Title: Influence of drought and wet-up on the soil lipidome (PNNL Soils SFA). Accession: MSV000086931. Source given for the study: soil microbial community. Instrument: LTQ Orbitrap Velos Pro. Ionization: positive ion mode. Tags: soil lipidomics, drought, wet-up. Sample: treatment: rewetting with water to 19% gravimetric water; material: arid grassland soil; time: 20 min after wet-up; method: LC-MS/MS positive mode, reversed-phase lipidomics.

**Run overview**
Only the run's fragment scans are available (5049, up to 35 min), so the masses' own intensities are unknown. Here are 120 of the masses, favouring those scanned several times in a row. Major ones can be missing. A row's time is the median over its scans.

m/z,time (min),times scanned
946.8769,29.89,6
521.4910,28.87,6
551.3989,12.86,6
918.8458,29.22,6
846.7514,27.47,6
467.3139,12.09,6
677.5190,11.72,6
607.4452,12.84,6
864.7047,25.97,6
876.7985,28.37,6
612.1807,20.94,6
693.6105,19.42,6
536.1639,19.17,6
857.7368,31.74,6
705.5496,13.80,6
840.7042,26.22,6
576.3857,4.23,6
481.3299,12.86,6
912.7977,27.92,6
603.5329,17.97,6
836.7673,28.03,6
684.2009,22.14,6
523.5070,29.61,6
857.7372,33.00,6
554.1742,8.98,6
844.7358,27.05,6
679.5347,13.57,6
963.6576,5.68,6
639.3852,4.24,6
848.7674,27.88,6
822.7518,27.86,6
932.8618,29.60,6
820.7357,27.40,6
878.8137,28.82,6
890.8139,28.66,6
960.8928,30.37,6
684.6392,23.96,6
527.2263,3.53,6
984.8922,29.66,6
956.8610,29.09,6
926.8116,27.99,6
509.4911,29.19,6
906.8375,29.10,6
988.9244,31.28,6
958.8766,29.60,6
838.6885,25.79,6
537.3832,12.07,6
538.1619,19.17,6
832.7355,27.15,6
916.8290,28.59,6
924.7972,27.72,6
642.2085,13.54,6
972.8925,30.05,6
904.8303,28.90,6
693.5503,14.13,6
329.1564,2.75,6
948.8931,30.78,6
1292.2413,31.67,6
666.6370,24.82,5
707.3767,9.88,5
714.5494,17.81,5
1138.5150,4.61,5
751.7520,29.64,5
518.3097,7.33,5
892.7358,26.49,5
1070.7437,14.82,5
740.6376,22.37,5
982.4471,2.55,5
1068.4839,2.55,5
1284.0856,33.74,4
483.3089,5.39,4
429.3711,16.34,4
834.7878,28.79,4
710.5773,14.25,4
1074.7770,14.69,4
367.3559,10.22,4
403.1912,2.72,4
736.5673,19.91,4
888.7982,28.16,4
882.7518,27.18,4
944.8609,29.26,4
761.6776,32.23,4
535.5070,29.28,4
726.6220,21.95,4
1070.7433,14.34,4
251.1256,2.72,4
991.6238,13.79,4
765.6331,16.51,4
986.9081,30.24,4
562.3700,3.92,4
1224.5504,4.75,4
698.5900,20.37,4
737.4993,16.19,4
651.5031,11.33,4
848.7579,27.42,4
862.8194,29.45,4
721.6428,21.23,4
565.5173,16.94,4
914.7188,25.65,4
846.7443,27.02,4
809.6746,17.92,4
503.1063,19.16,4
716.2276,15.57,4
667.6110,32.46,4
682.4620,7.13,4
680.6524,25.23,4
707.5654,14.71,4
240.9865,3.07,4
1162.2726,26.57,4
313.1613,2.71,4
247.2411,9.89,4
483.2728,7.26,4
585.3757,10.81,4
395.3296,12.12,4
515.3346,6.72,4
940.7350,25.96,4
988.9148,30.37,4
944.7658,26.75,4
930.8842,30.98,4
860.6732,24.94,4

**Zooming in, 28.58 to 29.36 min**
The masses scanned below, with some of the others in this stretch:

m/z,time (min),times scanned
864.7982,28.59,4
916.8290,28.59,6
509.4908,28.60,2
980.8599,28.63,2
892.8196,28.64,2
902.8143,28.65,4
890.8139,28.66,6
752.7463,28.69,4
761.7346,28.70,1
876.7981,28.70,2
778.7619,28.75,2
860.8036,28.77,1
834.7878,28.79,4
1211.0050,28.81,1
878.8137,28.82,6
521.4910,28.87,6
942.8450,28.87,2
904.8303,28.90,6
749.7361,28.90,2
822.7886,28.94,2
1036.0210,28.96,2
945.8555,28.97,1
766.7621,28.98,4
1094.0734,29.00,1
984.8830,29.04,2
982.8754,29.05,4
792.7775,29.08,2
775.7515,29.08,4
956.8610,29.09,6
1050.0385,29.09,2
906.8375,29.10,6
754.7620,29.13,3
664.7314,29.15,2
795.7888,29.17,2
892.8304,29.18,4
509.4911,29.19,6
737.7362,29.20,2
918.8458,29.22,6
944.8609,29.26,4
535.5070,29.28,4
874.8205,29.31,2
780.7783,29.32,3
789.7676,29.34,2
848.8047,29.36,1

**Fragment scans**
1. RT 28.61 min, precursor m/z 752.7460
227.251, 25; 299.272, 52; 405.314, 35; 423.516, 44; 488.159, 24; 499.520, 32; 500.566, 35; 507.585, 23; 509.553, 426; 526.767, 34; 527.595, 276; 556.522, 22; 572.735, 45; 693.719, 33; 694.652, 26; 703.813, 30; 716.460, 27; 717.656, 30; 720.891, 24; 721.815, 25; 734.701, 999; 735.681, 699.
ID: Ion formula probably C48H98NO4+. A better scan would help confirm this.

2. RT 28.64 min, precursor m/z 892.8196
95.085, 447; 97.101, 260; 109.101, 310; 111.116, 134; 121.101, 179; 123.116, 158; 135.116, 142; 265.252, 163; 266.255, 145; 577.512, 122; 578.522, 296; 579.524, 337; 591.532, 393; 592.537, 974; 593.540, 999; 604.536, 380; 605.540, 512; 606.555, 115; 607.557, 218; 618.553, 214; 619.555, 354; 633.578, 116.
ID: By mass alone: 135.116 C10H15+, 123.116 C9H15+, 121.101 C9H13+, 111.116 C8H15+, 109.101 C8H13+, 97.101 C7H13+, 95.085 C7H11+. No confident formula. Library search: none.

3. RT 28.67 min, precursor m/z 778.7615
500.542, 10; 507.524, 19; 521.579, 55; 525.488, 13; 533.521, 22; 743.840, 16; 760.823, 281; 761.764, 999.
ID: Ion formula probably C50H100NO4+.

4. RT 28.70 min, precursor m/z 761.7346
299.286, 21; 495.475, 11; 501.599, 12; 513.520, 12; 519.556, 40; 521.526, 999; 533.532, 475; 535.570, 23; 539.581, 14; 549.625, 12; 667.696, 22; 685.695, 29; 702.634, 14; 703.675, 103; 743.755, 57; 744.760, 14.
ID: Ion formula probably C50H97O4+.
Peaks:
- 521.526 C35H69O2+

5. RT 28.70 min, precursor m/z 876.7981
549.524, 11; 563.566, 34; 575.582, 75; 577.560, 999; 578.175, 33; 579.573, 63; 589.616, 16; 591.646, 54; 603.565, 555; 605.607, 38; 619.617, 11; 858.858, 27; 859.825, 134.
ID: Ion formula probably C55H106NO6+. A better scan would help confirm this.

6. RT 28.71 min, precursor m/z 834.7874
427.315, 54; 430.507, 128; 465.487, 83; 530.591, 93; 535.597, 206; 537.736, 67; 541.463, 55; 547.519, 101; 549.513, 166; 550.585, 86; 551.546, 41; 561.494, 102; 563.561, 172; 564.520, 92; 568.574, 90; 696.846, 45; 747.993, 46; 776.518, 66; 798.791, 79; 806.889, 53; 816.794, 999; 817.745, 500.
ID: Ion formula probably C53H104NO5+.

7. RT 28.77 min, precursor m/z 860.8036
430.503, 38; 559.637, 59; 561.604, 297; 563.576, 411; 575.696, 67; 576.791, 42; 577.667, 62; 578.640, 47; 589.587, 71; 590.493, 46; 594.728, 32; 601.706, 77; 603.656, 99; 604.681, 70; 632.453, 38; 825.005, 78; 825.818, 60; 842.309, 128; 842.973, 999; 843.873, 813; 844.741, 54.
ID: Ion formula probably C55H106NO5+. This ion alone may not settle the call.

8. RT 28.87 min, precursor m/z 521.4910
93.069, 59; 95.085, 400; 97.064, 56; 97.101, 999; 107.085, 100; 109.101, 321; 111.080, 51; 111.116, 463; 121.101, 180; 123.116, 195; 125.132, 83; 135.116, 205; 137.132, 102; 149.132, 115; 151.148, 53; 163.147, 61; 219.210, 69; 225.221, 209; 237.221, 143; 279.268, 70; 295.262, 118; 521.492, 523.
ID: Formula candidates: C34H65O3+ 0.89. Under C34H65O3+: fragments: 295.262 C19H35O2+, 279.268 C19H35O+, 237.221 C16H29O+, 225.221 C15H29O+, 219.210 C16H27+, 163.147 C12H19+, 151.148 C11H19+, 149.132 C11H17+, 137.132 C10H17+, 135.116 C10H15+, 125.132 C9H17+, 123.116 C9H15+, 121.101 C9H13+, 111.116 C8H15+, 111.080 C7H11O+, 109.101 C8H13+, 107.085 C8H11+, 97.101 C7H13+, 97.064 C6H9O+, 95.085 C7H11+, 93.069 C7H9+. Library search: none.

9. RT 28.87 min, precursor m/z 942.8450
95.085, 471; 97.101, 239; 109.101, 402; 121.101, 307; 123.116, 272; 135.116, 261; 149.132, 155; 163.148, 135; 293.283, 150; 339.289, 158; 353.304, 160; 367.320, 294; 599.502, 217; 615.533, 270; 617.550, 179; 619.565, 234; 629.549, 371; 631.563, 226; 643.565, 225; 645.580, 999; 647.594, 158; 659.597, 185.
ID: [M+NH4]+ of TG 57:4, C60H108O6 (rule-based lipid annotation).
Peaks:
- 95.085 C7H11+
- 97.101 C7H13+
- 109.101 C8H13+
- 121.101 C9H13+
- 123.116 C9H15+
- 135.116 C10H15+
- 149.132 C11H17+
- 163.148 C12H19+
- 293.283 C20H37O+
- 339.289 C21H39O3+
- 353.304 C22H41O3+
- 367.320 C23H43O3+
- 599.502 C39H67O4+
- 615.533 C40H71O4+
- 617.550 C40H73O4+
- 619.565 C40H75O4+
- 629.549 C41H73O4+
- 631.563 C41H75O4+
- 643.565 C42H75O4+
- 645.580 C42H77O4+
- 647.594 C42H79O4+
- 659.597 C43H79O4+

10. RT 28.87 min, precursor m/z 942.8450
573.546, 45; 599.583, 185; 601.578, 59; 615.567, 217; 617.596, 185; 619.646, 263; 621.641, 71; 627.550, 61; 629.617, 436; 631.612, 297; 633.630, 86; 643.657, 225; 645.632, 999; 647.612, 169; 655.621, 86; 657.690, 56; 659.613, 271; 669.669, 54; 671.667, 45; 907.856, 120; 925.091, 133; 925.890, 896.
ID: Ion formula probably C60H112NO6+.

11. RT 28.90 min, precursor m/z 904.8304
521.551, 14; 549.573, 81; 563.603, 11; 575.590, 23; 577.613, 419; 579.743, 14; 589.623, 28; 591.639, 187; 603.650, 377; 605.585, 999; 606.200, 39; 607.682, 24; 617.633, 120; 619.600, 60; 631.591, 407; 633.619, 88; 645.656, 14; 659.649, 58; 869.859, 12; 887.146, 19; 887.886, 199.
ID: The ion is C57H110NO6+. Confidence 0.98. Class: Glycerolipids. A better scan would help confirm this.
Peaks:
- 605.585 C40H77O3+
- 619.600 C41H79O3+

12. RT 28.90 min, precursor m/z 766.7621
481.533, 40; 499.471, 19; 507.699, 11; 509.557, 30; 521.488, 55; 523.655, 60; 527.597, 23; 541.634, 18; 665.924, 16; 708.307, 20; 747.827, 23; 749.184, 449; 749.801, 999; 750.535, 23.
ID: Ion formula probably C49H100NO4+. A better scan would help confirm this. Some main peaks are unassigned, so the spectrum may be mixed.

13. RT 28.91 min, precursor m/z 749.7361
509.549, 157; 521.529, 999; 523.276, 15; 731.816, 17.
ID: Ion formula probably C49H97O4+. Confidence 0.77.
Peaks:
- 521.529 C35H69O2+

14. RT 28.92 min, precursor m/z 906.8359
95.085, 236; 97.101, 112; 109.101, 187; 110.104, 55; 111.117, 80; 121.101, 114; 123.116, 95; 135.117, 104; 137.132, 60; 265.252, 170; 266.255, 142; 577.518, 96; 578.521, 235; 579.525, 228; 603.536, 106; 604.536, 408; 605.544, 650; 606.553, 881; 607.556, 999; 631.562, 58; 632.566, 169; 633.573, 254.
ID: Ion formula probably C57H110NO6+. What was isolated is the M+2 isotope of that ion.

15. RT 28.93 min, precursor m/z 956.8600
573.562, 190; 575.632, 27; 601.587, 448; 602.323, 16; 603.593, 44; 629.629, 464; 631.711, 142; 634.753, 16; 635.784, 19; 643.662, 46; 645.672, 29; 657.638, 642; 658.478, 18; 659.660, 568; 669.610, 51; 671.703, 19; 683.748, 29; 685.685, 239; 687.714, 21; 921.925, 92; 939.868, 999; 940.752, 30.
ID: Ion formula probably C61H114NO6+.

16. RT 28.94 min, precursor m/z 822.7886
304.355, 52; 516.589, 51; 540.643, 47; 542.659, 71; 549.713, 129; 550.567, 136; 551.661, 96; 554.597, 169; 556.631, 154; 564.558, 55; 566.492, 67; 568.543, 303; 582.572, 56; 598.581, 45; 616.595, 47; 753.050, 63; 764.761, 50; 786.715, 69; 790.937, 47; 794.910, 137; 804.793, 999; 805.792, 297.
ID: Ion formula probably C52H104NO5+. A better scan would help confirm this.

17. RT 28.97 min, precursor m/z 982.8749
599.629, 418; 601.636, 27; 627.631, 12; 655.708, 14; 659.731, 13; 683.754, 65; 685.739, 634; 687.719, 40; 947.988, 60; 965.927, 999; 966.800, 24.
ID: Ion formula probably C63H116NO6+.

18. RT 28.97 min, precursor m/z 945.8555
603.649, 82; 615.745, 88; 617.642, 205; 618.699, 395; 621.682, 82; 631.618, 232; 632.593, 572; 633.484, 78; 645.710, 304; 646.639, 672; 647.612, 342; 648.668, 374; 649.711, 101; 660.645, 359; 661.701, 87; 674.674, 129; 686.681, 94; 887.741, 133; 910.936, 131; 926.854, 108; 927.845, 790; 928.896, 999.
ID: Ion formula probably C59H113N2O6+. This ion alone may not settle the call.

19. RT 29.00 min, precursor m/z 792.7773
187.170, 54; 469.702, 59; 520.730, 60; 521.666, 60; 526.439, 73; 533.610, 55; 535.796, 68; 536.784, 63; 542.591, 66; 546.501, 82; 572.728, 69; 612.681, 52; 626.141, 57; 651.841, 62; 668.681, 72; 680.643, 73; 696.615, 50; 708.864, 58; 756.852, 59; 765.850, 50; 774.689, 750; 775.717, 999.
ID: Ion formula probably C51H102NO4+. A better scan would help confirm this.

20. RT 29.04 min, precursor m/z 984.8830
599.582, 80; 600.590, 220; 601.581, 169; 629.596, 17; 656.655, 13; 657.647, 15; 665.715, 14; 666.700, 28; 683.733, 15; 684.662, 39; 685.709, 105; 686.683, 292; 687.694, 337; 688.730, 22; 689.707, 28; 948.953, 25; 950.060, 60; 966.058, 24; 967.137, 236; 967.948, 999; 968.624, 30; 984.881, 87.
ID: Ion formula probably C63H116NO6+. What was isolated is the M+2 isotope of that ion.

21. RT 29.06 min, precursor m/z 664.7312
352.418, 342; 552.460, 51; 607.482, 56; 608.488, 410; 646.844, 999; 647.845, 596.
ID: Reads as inorganic or metal-containing ion. A better scan would help confirm this. Confidence 0.78.

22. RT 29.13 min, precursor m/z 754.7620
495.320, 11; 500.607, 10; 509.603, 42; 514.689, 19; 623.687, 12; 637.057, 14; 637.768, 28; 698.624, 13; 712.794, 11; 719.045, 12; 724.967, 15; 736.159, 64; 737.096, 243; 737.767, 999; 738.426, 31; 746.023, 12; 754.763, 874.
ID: Ion formula probably C48H100NO4+. This ion alone may not settle the call.

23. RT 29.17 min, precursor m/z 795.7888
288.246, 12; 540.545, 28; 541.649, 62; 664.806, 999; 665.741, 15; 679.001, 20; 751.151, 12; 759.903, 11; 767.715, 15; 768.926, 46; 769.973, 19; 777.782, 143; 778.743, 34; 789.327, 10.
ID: Ion formula probably C50H103N2O4+. This ion alone may not settle the call. Some main peaks are unassigned, so the spectrum may be mixed.

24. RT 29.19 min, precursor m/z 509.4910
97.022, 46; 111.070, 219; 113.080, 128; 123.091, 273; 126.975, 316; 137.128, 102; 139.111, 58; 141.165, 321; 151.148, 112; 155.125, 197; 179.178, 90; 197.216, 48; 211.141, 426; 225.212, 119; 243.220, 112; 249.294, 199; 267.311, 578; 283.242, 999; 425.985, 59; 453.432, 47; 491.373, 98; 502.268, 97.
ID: Ion formula probably C33H65O3+. A better scan would help confirm this. Some main peaks are unassigned, so the spectrum may be mixed.

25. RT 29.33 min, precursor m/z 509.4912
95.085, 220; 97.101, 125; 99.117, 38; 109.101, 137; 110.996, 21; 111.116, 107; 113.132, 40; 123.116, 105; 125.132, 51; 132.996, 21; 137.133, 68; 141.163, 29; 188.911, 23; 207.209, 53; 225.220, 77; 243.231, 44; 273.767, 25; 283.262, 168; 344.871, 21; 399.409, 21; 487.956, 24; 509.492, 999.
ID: Ion formula probably C33H65O3+. Possibly formed in the source. Confidence 0.66.
Peaks:
- 95.085 C7H11+
- 97.101 C7H13+
- 99.117 C7H15+
- 109.101 C8H13+
- 111.116 C8H15+
- 113.132 C8H17+
- 123.116 C9H15+
- 125.132 C9H17+
- 137.133 C10H17+
- 141.163 C10H21+
- 207.209 C15H27+
- 225.220 C15H29O+
- 243.231 C15H31O2+
- 283.262 C18H35O2+
- 509.492 C33H65O3+ precursor

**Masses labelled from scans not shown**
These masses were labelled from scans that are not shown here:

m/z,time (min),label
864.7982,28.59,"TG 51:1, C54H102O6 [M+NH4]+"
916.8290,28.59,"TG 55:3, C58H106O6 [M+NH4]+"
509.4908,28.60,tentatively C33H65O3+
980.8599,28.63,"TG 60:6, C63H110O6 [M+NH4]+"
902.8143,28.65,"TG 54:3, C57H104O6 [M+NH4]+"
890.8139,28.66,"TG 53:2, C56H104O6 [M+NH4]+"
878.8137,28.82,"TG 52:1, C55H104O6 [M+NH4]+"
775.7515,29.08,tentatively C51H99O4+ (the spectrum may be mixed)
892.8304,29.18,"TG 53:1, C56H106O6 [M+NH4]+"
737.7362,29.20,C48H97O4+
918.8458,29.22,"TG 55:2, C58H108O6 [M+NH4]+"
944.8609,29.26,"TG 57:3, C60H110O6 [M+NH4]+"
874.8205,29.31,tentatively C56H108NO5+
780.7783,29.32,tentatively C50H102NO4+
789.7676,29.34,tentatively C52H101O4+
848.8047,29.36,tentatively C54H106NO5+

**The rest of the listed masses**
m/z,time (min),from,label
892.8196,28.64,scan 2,no label
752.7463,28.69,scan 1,tentatively C48H98NO4+
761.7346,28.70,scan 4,tentatively C50H97O4+
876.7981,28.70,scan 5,tentatively C55H106NO6+
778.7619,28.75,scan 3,tentatively C50H100NO4+
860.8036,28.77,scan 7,tentatively C55H106NO5+
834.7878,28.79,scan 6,tentatively C53H104NO5+
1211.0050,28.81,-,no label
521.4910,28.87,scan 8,no label
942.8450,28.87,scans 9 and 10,"TG 57:4, C60H108O6 [M+NH4]+"
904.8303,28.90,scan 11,probably C57H110NO6+
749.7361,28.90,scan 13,tentatively C49H97O4+
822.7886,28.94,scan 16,tentatively C52H104NO5+
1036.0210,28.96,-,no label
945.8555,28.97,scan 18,tentatively C59H113N2O6+
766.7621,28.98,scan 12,tentatively C49H100NO4+ (the spectrum may be mixed)
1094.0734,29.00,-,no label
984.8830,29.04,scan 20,perhaps an isotope peak of C63H116NO6+
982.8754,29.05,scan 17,tentatively C63H116NO6+
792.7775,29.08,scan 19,tentatively C51H102NO4+
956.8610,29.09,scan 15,tentatively C61H114NO6+
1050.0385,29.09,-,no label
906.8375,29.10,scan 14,perhaps an isotope peak of C57H110NO6+
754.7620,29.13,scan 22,tentatively C48H100NO4+
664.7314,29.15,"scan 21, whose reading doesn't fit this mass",no label
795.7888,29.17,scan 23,tentatively C50H103N2O4+ (the spectrum may be mixed)
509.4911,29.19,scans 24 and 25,tentatively C33H65O3+ (the spectrum may be mixed)
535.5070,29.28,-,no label